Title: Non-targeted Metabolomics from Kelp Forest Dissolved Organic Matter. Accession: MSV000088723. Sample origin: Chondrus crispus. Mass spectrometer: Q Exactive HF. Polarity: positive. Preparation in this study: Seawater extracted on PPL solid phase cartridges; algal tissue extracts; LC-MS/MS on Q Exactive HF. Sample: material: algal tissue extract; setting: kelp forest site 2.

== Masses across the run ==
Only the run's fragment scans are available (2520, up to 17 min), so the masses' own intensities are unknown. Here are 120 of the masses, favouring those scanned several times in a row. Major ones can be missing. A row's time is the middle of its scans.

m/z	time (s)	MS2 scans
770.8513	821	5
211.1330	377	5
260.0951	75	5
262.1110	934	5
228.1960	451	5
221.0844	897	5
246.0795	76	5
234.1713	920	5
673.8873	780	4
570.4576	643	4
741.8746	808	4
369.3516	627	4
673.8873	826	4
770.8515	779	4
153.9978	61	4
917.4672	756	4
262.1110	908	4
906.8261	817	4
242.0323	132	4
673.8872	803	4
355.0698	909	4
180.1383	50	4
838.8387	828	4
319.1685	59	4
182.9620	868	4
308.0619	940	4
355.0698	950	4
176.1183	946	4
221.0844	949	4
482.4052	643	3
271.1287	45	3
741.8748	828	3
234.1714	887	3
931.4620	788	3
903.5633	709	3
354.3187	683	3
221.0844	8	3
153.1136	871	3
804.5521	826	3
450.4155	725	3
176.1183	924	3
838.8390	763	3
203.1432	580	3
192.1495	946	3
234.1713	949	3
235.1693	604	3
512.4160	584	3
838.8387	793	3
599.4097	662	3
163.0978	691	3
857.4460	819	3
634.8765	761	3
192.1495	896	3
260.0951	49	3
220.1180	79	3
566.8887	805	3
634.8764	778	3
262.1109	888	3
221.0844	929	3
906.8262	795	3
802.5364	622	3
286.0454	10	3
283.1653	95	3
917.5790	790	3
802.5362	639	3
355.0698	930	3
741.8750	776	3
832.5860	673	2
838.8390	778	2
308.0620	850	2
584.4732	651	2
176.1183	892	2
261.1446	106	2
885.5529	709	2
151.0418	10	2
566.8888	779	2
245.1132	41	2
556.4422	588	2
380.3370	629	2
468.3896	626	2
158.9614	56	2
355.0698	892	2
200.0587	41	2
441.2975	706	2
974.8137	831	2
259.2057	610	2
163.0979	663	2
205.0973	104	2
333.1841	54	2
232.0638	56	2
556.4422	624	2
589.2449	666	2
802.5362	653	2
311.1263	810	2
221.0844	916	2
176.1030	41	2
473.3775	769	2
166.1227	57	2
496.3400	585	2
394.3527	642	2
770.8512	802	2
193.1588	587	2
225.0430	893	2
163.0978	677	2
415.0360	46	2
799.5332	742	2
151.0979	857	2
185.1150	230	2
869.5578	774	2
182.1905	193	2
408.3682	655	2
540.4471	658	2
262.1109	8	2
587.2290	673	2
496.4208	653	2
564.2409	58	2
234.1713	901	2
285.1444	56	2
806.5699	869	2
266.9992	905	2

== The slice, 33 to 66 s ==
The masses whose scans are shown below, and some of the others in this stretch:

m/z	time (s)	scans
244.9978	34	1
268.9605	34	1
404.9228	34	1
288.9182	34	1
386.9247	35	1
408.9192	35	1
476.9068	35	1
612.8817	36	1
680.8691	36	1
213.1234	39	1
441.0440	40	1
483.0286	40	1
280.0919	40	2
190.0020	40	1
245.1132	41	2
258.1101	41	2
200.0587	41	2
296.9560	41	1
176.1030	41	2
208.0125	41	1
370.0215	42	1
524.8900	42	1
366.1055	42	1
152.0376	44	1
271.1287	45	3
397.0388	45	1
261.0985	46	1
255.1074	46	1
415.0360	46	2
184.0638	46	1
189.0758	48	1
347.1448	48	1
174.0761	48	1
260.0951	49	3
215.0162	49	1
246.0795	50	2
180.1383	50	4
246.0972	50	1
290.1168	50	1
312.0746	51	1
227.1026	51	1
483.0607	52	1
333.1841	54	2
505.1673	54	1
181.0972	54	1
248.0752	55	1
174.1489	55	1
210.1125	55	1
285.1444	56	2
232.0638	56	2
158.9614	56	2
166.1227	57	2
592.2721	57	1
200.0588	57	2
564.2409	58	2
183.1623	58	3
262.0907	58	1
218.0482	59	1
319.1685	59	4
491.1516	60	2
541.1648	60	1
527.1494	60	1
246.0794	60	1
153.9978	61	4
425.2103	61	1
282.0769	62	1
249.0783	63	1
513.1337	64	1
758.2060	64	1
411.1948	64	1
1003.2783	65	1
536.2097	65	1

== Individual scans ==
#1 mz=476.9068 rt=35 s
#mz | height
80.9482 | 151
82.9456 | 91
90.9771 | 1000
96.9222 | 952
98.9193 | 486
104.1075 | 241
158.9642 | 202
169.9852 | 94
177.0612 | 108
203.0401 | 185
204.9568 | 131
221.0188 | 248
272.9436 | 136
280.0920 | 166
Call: Likely inorganic or metal-containing ion. Estimated probability 0.80.

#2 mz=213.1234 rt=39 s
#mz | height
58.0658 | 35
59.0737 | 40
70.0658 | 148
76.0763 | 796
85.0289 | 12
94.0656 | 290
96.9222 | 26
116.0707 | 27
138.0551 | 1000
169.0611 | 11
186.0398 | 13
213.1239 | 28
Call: Ion formula probably C10H17N2O3+. This ion alone may not settle the call. Estimated probability 0.84.
Peaks: 70.0658 C4H8N+ | 76.0763 C3H10NO+ | 94.0656 C6H8N+ | 138.0551 C7H8NO2+ | 213.1239 C10H17N2O3+ precursor

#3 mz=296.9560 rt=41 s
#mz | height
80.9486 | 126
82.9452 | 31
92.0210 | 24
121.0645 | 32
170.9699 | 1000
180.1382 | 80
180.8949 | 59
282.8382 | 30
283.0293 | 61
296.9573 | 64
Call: Likely inorganic or metal-containing ion. Estimated probability 0.65.

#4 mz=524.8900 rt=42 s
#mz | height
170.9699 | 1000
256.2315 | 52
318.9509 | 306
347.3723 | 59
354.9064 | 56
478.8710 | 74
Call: Likely inorganic or metal-containing ion. Estimated probability 0.65.

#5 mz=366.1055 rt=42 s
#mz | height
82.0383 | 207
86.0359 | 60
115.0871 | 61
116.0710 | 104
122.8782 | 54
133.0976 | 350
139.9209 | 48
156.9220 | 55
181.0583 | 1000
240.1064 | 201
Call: Low-mass fragments fit 133.0976 C5H13N2O2+, 116.0710 C5H10NO2+, 115.0871 C5H11N2O+. Ranked ion formulas (unconfirmed): C15H20N5O2S2+ 0.40.

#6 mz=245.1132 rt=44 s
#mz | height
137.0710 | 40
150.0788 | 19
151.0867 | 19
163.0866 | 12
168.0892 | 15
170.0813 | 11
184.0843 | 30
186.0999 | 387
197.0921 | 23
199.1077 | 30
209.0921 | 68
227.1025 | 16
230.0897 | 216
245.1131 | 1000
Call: The ion is C10H17N2O5+. Estimated probability 1.00. Likely class: Carboxylic acids and derivatives.
Peaks: 137.0710 C7H9N2O+ | 151.0867 C8H11N2O+ | 197.0921 C9H13N2O3+ | 199.1077 C9H15N2O3+ | 209.0921 C10H13N2O3+ | 227.1025 C10H15N2O4+ | 230.0897 C9H14N2O5+• | 245.1131 C10H17N2O5+ precursor

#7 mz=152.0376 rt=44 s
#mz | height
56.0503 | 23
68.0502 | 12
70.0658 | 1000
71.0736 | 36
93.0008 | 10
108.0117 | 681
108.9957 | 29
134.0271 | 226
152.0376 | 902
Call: The ion is C4H10NO3S+. Estimated probability 1.00.
Peaks: 70.0658 C4H8N+ | 108.0117 C2H6NO2S+ | 134.0271 C4H8NO2S+ | 152.0376 C4H10NO3S+ precursor

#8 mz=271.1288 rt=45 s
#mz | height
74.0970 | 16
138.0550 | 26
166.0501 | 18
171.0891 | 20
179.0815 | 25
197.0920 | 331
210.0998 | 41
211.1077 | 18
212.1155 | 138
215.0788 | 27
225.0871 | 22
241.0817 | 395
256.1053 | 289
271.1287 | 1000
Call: Likely formula C12H18N2O5 ([M+H]+, ion C12H19N2O5+). Estimated probability 0.99. Likely class: Carboxylic acids and derivatives.
Candidates for C12H18N2O5 [M+H]+, with the chance of each: 0.11 CC=NC1=C(OC)C(=NCC(=O)O)CC(O)(CO)C1 (in silico) | 0.07 CC=C(N=C1CC(O)(CO)CC(N)=C1OC)C(=O)O | 0.82 other
Peaks: 74.0970 C4H12N+ | 138.0550 C7H8NO2+ | 166.0501 C8H8NO3+ | 179.0815 C9H11N2O2+ | 197.0920 C9H13N2O3+ | 210.0998 C10H14N2O3+• | 211.1077 C10H15N2O3+ | 212.1155 C10H16N2O3+• | 225.0871 C10H13N2O4+ | 241.0817 C10H13N2O5+ | 256.1053 C11H16N2O5+• | 271.1287 C12H19N2O5+ precursor

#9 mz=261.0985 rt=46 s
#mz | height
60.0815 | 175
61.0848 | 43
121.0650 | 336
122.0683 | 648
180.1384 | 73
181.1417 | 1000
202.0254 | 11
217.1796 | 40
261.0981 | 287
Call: Ion formula probably C11H18NO4S+. The selected precursor is its M+1 isotope peak.

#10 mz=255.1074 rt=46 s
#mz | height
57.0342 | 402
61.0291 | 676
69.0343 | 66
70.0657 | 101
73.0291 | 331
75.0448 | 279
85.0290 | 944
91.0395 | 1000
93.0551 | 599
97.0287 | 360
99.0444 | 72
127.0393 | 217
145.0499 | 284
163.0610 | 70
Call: Neutral losses: C6H10O5 to 93.0551, C6H12O6 to 75.0448. Low-mass fragments fit 163.0610 C6H11O5+, 93.0551 C3H9O3+, 91.0395 C3H7O3+, 85.0290 C4H5O2+, 73.0291 C3H5O2+, 70.0657 C4H8N+.

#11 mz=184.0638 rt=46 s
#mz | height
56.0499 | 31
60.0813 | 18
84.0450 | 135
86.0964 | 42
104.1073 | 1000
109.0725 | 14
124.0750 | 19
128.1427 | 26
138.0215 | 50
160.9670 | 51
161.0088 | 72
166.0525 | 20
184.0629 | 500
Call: Likely choline sulfate, C[N+](C)(C)CCOS(=O)(=O)[O-] (C5H13NO4S, [M+H]+). Estimated probability 0.80. Likely class: Organic sulfuric acids and derivatives.
Candidates for C5H13NO4S [M+H]+, with the chance of each: 0.80 choline sulfate, C[N+](C)(C)CCOS(=O)(=O)[O-] | 0.20 other
Peaks: 84.0450 C4H6NO+ | 86.0964 C5H12N+ | 104.1073 C5H14NO+ choline | 138.0215 C3H8NO3S+ | 184.0629 C5H14NO4S+ precursor

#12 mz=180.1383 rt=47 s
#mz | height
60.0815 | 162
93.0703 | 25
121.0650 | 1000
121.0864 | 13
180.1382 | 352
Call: Likely Candicine, C[N+](C)(C)CCc1ccc(O)cc1 (C11H18NO, [M]+). Estimated probability 0.88.
Candidates for C11H18NO [M]+, with the chance of each: 0.88 Candicine, C[N+](C)(C)CCc1ccc(O)cc1 | 0.12 other
Peaks: 60.0815 C3H10N+ protonated trimethylamine | 121.0650 C8H9O+ (*CCc1ccc(O)cc1) | 180.1382 C11H18NO+ precursor

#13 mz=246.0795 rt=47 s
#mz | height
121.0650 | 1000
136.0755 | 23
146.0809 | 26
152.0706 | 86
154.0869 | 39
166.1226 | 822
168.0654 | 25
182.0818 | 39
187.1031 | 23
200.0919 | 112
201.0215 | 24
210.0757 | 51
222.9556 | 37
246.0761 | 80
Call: Likely formula C10H15NO4S ([M+H]+, ion C10H16NO4S+). Estimated probability 0.97. Likely class: Organic sulfuric acids and derivatives.
Candidates for C10H15NO4S [M+H]+, with the chance of each: 0.15 CN(C)CCc1ccc(OS(=O)(=O)O)cc1 (in silico) | 0.08 CN(C)CCc1cccc(OS(=O)(=O)O)c1 (in silico) | 0.77 other
Peaks: 121.0650 C8H9O+ | 152.0706 C8H10NO2+ | 166.1226 C10H16NO+ | 200.0919 C9H14NO4+ | 210.0757 C10H12NO4+

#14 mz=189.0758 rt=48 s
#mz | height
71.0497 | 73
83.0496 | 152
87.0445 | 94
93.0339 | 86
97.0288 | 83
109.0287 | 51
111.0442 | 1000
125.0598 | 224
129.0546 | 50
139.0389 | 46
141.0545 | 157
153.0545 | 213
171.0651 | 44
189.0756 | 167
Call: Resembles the [M+H]+ spectrum of 1,6-anhydro-b-glucose (OC1C2COC(O2)C(O)C1O, m/z 163.0601); the precursor differs by +C2H2. Formula C8H12O5, [M+H]+. The scaffold is a hypothesis.
Peaks: 71.0497 C4H7O+ | 83.0496 C5H7O+ | 87.0445 C4H7O2+ | 97.0288 C5H5O2+ | 109.0287 C6H5O2+ | 111.0442 C6H7O2+ | 125.0598 C7H9O2+ | 129.0546 C6H9O3+ | 141.0545 C7H9O3+ | 153.0545 C8H9O3+ | 189.0756 C8H13O5+ precursor

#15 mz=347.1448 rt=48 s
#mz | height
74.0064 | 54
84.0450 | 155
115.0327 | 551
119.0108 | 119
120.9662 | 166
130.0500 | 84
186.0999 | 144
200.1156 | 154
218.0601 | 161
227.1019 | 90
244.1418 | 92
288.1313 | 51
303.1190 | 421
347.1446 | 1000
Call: Ion formula probably C14H23N2O8+.

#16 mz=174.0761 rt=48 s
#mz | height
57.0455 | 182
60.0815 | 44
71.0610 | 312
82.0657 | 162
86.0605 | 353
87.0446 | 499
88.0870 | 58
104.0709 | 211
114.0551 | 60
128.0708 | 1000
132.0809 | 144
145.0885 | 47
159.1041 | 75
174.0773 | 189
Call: Likely formula C7H11NO4 ([M+H]+, ion C7H12NO4+). Estimated probability 0.91. Likely class: Carboxylic acids and derivatives.
Candidates for C7H11NO4 [M+H]+, with the chance of each: 0.13 CC(=O)C(=O)NCCCC(=O)O (in silico) | 0.05 2,6-Piperidinedicarboxylic acid, O=C(O)C1CCCC(C(=O)O)N1 | 0.82 other
Peaks: 60.0815 C3H10N+ | 82.0657 C5H8N+ | 86.0605 C4H8NO+ | 87.0446 C4H7O2+ | 104.0709 C4H10NO2+ | 114.0551 C5H8NO2+ | 128.0708 C6H10NO2+ | 174.0773 C7H12NO4+ precursor

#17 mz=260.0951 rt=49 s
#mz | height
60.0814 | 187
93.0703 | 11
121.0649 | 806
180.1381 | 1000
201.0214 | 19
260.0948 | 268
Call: Likely formula C11H17NO4S ([M+H]+, ion C11H18NO4S+). Estimated probability 0.92. Likely class: Organic sulfuric acids and derivatives.
Peaks: 60.0814 C3H10N+ | 121.0649 C8H9O+ | 180.1381 C11H18NO+ | 260.0948 C11H18NO4S+ precursor

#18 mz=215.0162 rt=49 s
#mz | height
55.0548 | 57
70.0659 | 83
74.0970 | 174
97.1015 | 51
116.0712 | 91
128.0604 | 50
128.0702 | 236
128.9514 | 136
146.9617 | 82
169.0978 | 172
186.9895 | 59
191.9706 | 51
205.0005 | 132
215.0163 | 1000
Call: Unknown.

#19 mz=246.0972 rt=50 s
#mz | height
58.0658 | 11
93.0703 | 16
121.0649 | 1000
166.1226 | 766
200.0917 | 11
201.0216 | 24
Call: Ion formula probably C10H16NO6+. A better scan would help confirm this. Estimated probability 0.89.
Peaks: 121.0649 C8H9O+

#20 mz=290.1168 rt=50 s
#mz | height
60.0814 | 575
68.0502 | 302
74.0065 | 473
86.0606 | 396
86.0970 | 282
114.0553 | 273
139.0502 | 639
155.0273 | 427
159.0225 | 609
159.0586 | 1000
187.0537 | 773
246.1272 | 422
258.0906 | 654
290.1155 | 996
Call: Neutral losses: CH4O to 258.0906, CO2 to 246.1272. Low-mass fragments fit 139.0502 C6H7N2O2+, 114.0553 C5H8NO2+, 86.0970 C5H12N+, 86.0606 C4H8NO+, 60.0814 C3H10N+. Possible markers: 86.0970 (leucine or isoleucine immonium).

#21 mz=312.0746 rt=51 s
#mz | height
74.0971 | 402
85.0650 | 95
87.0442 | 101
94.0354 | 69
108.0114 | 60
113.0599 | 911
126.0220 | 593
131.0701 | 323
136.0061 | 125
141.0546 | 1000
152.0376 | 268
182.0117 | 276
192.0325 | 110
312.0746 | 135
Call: Low-mass fragments fit 141.0546 C7H9O3+, 113.0599 C6H9O2+, 87.0442 C4H7O2+, 85.0650 C5H9O+, 74.0971 C4H12N+. Ranked ion formulas (unconfirmed): C10H18NO8S+ 0.36; C13H15ClN3O4+ 0.26; C12H15N3O5P+ 0.11.

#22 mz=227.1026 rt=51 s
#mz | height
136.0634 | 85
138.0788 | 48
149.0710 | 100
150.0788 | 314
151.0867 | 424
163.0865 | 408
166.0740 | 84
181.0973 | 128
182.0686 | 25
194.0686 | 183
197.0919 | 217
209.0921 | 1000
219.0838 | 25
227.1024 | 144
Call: The ion is C10H15N2O4+. Estimated probability 1.00. Likely class: Carboxylic acids and derivatives.
Peaks: 149.0710 C8H9N2O+ | 150.0788 C8H10N2O+• | 151.0867 C8H11N2O+ | 163.0865 C9H11N2O+ | 181.0973 C9H13N2O2+ | 194.0686 C9H10N2O3+• | 197.0919 C9H13N2O3+ | 209.0921 C10H13N2O3+ | 227.1024 C10H15N2O4+ precursor

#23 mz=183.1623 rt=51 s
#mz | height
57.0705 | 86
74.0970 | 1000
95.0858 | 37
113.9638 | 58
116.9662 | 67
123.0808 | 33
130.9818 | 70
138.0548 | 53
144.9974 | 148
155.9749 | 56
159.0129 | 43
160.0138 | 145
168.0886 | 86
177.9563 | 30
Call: Low-mass fragments fit 74.0970 C4H12N+.

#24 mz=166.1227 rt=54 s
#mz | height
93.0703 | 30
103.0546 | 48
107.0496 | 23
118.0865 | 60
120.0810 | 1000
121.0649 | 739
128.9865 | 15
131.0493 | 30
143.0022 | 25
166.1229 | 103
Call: The ion is C10H16NO+. Estimated probability 1.00.
Peaks: 103.0546 C8H7+ | 120.0810 C8H10N+ | 121.0649 C8H9O+ | 166.1229 C10H16NO+ precursor

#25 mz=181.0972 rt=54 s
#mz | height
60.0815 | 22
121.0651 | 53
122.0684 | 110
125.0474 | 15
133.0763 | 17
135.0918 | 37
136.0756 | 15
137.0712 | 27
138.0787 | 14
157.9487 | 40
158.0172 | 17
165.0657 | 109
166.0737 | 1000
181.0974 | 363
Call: The ion is C9H13N2O2+. Estimated probability 0.99.
Peaks: 121.0651 C8H9O+ | 165.0657 C8H9N2O2+ | 166.0737 C8H10N2O2+• | 181.0974 C9H13N2O2+ precursor

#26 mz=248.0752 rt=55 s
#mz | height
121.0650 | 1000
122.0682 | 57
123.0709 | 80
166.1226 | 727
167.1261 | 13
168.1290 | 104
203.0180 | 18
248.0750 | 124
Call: Ion formula probably C8H11N5NaO3+. This ion alone may not settle the call. Estimated probability 0.62.

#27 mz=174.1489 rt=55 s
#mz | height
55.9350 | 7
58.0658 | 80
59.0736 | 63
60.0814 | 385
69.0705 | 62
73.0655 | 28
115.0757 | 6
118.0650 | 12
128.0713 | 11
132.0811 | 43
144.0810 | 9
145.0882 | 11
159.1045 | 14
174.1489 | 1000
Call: The ion is C9H20NO2+. Estimated probability 0.99. Likely class: Carboxylic acids and derivatives.
Candidates for C9H19NO2 [M+H]+, with the chance of each: 0.10 3-methyl-2-(trimethylammonio)pentanoate, CCC(C)C(C(=O)[O-])[N+](C)(C)C | 0.03 [(1S)-1-carboxy-3-methylbutyl]-trimethylazanium, CC(C)CC(C(=O)[O-])[N+](C)(C)C | 0.87 other
Peaks: 58.0658 C3H8N+ | 60.0814 C3H10N+ | 69.0705 C5H9+ | 73.0655 C4H9O+ | 174.1489 C9H20NO2+ precursor

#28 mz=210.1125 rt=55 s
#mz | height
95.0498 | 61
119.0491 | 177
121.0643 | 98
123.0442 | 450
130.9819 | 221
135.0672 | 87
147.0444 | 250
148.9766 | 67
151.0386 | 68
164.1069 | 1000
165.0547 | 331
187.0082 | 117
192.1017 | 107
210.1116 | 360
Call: Likely formula C11H15NO3 ([M+H]+, ion C11H16NO3+). Estimated probability 0.94. Likely class: Carboxylic acids and derivatives.
Candidates for C11H15NO3 [M+H]+, with the chance of each: 0.23 CN(C)C(Cc1ccc(O)cc1)C(=O)O | 0.77 other
Peaks: 95.0498 C6H7O+ | 119.0491 C8H7O+ | 121.0643 C8H9O+ | 123.0442 C7H7O2+ | 147.0444 C9H7O2+ | 151.0386 C8H7O3+ | 164.1069 C10H14NO+ | 165.0547 C9H9O3+ | 192.1017 C11H14NO2+ | 210.1116 C11H16NO3+ precursor

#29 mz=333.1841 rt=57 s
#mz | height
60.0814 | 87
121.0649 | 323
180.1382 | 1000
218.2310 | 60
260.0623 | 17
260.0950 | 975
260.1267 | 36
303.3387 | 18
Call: Low-mass fragments fit 121.0649 C8H9O+. Ranked ion formulas (unconfirmed): C15H29N2O4S+ 0.08.

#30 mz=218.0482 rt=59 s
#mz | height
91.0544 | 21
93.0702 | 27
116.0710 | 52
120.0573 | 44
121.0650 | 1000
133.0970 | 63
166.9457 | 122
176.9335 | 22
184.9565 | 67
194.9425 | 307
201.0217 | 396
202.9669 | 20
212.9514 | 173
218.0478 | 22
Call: The ion is C8H12NO4S+. Estimated probability 0.99. Likely class: Organic sulfuric acids and derivatives.
Peaks: 116.0710 C5H10NO2+ | 121.0650 C8H9O+ | 201.0217 C8H9O4S+ | 218.0478 C8H12NO4S+ precursor

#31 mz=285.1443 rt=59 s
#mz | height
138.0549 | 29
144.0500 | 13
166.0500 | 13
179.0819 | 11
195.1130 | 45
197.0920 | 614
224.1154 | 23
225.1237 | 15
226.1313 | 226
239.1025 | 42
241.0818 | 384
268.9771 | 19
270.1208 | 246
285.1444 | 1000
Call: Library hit: Palythene; C13H20N2O5; [M+H]+; CC=CNC1=C(OC)C(=NCC(=O)O)CC(O)(CO)C1. Could also be CCC=NC1=C(OC)C(=NCC(=O)O)CC(O)(CO)C1. Class: Organic acids and derivatives > Carboxylic acids and derivatives.
Peaks: 138.0549 C7H8NO2+ | 179.0819 C9H11N2O2+ | 195.1130 C10H15N2O2+ | 197.0920 C9H13N2O3+ | 226.1313 C11H18N2O3+• | 239.1025 C11H15N2O4+ | 241.0818 C10H13N2O5+ | 270.1208 C12H18N2O5+• | 285.1444 C13H21N2O5+ precursor

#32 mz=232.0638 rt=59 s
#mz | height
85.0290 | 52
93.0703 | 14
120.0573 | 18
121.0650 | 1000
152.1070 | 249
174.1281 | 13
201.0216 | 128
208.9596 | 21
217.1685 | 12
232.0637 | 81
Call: Best structure, with high confidence: N-Methyltyramine sulfate, CNCCc1ccc(OS(=O)(=O)O)cc1 (C9H13NO4S, [M+H]+). Estimated probability 0.93. Likely class: Organic sulfuric acids and derivatives.
Candidates for C9H13NO4S [M+H]+, with the chance of each: 0.93 N-Methyltyramine sulfate, CNCCc1ccc(OS(=O)(=O)O)cc1 | 0.07 other
Peaks: 85.0290 C4H5O2+ | 121.0650 C8H9O+ | 152.1070 C9H14NO+ (*Oc1ccc(CCNC)cc1) | 201.0216 C8H9O4S+ | 232.0637 C9H14NO4S+ precursor

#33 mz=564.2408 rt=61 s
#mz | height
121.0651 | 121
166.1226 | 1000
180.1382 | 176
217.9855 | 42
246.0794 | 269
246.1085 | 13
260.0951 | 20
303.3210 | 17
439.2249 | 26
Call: Low-mass fragments fit 166.1226 C10H16NO+, 121.0651 C8H9O+.

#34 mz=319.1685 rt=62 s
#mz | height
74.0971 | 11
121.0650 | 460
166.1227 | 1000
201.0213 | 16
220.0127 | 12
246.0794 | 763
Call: Low-mass fragments fit 166.1227 C10H16NO+, 121.0650 C8H9O+.

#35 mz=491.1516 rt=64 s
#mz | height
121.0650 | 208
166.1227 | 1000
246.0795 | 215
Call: Likely formula C10H15NO4S ([2M+H]+, ion C20H31N2O8S2+). Estimated probability 0.86. Likely class: Organic sulfuric acids and derivatives. This ion alone may not settle the call.
Peaks: 121.0650 C8H9O+ | 166.1227 C10H16NO+

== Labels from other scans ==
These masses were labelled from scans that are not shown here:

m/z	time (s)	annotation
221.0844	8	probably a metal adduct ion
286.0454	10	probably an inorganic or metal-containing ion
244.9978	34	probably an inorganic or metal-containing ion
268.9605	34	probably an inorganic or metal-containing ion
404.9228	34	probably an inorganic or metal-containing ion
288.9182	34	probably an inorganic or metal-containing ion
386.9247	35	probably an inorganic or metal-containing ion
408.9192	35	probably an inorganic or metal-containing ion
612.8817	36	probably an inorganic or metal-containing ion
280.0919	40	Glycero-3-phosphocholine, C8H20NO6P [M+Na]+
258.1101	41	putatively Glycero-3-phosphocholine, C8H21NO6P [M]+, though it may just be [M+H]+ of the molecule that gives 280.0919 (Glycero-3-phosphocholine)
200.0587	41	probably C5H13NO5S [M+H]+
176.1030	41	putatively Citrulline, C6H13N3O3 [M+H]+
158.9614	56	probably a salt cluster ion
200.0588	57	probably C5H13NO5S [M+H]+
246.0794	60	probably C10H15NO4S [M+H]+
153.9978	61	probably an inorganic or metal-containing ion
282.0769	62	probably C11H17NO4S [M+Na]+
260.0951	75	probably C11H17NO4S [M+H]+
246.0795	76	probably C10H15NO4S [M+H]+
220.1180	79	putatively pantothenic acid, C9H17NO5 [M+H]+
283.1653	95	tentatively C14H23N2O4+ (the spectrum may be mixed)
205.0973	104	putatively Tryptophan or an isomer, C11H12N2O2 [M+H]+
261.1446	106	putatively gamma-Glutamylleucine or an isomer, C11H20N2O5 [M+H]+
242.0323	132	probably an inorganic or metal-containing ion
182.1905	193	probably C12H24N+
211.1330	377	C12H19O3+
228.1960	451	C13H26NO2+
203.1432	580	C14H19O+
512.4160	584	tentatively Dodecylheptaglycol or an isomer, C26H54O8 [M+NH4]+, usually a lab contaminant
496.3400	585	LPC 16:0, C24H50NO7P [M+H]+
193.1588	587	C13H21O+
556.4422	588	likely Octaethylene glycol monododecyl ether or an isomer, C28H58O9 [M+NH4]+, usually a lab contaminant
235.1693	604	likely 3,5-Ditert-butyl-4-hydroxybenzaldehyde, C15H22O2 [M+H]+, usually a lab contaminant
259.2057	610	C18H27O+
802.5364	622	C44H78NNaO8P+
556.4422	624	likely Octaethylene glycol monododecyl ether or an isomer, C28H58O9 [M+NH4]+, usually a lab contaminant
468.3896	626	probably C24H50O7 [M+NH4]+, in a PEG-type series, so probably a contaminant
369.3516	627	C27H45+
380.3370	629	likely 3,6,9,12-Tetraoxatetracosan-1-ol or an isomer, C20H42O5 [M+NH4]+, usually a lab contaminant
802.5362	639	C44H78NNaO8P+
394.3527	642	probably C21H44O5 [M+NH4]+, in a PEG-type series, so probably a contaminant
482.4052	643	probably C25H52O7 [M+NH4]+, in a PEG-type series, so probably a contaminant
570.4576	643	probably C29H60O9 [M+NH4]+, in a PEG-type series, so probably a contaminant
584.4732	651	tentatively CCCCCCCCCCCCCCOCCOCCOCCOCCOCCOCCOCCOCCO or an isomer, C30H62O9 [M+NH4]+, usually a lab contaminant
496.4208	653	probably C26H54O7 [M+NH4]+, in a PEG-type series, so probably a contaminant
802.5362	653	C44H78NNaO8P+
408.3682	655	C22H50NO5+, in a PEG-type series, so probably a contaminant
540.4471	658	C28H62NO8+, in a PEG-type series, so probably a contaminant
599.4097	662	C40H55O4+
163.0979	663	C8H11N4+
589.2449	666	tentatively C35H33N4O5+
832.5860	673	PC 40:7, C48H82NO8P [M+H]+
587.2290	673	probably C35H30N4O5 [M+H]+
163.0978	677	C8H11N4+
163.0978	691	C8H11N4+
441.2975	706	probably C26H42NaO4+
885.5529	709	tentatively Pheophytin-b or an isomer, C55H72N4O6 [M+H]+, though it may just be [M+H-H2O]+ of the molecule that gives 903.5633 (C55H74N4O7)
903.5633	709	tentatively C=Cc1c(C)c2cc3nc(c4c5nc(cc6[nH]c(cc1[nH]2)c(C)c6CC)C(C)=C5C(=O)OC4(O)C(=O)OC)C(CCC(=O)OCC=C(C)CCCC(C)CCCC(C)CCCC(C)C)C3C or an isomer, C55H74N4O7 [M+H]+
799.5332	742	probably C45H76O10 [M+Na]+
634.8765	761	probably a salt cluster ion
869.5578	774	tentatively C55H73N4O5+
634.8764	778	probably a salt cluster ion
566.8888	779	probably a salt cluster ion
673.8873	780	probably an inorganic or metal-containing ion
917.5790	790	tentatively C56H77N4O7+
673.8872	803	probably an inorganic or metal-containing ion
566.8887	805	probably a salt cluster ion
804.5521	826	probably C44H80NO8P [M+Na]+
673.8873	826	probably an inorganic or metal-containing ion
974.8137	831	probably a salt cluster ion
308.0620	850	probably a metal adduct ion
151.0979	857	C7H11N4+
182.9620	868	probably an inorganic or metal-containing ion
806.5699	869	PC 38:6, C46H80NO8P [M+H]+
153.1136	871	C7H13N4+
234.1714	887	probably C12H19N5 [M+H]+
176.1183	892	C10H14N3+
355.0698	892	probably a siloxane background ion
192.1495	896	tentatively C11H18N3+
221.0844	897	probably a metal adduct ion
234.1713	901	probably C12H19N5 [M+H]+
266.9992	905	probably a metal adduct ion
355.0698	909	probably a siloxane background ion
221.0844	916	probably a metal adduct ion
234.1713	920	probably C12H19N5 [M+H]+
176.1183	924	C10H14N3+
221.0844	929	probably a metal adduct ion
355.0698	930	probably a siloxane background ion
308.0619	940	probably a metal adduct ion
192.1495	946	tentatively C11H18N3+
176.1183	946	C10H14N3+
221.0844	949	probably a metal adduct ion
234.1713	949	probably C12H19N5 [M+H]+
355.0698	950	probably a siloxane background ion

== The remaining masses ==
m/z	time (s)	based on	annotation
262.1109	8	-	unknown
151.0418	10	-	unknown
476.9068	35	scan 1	probably an inorganic or metal-containing ion
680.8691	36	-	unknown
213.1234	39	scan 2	tentatively C10H17N2O3+
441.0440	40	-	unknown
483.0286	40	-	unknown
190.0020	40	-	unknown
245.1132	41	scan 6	C10H17N2O5+
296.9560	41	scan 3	probably an inorganic or metal-containing ion
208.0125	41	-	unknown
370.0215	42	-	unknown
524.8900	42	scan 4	probably an inorganic or metal-containing ion
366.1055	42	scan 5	unknown
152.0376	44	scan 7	C4H10NO3S+
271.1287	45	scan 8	probably C12H18N2O5 [M+H]+
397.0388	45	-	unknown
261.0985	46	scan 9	perhaps an isotope peak of C11H18NO4S+
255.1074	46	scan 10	unknown
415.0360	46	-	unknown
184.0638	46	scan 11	likely choline sulfate, C5H13NO4S [M+H]+
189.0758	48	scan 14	probably C8H12O5 [M+H]+
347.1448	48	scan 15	tentatively C14H23N2O8+
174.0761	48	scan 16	probably C7H11NO4 [M+H]+
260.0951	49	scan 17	probably C11H17NO4S [M+H]+
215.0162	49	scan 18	unknown
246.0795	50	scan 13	probably C10H15NO4S [M+H]+
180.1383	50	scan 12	likely Candicine, C11H18NO [M]+
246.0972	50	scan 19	tentatively C10H16NO6+
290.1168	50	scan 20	unknown
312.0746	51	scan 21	unknown
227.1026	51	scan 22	C10H15N2O4+
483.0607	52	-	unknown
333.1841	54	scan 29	unknown
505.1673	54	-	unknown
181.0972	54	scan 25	C9H13N2O2+
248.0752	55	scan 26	tentatively C8H11N5NaO3+
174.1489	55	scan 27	C9H20NO2+
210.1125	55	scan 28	probably C11H15NO3 [M+H]+
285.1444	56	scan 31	putatively Palythene or an isomer, C13H20N2O5 [M+H]+
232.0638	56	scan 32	N-Methyltyramine sulfate, C9H13NO4S [M+H]+
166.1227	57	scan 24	C10H16NO+
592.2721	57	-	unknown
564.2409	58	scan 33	unknown
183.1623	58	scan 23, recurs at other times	unknown (perhaps background, or a peak's tail)
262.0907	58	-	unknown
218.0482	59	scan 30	C8H12NO4S+
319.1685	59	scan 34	unknown
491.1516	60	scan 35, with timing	probably [2M+H]+ of the molecule that gives 246.0794 (C10H15NO4S)
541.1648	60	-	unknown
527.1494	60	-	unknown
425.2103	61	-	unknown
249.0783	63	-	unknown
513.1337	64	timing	probably [2M+Na]+ of the molecule that gives 246.0794 (C10H15NO4S)
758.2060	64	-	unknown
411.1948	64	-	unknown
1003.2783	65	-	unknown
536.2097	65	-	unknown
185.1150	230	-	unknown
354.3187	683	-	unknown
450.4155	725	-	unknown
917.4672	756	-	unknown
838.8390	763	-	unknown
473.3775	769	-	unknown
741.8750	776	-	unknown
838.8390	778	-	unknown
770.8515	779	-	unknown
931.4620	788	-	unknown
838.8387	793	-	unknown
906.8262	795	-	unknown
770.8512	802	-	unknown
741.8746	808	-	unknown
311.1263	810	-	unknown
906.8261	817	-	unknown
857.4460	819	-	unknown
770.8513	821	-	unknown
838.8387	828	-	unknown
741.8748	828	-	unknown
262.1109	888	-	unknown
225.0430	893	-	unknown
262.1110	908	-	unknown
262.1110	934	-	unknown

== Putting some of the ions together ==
- At 60 s, 3 masses probably come from one molecule, C10H15NO4S: 246.0794 [M+H]+, 491.1516 [2M+H]+ and 513.1337 [2M+Na]+.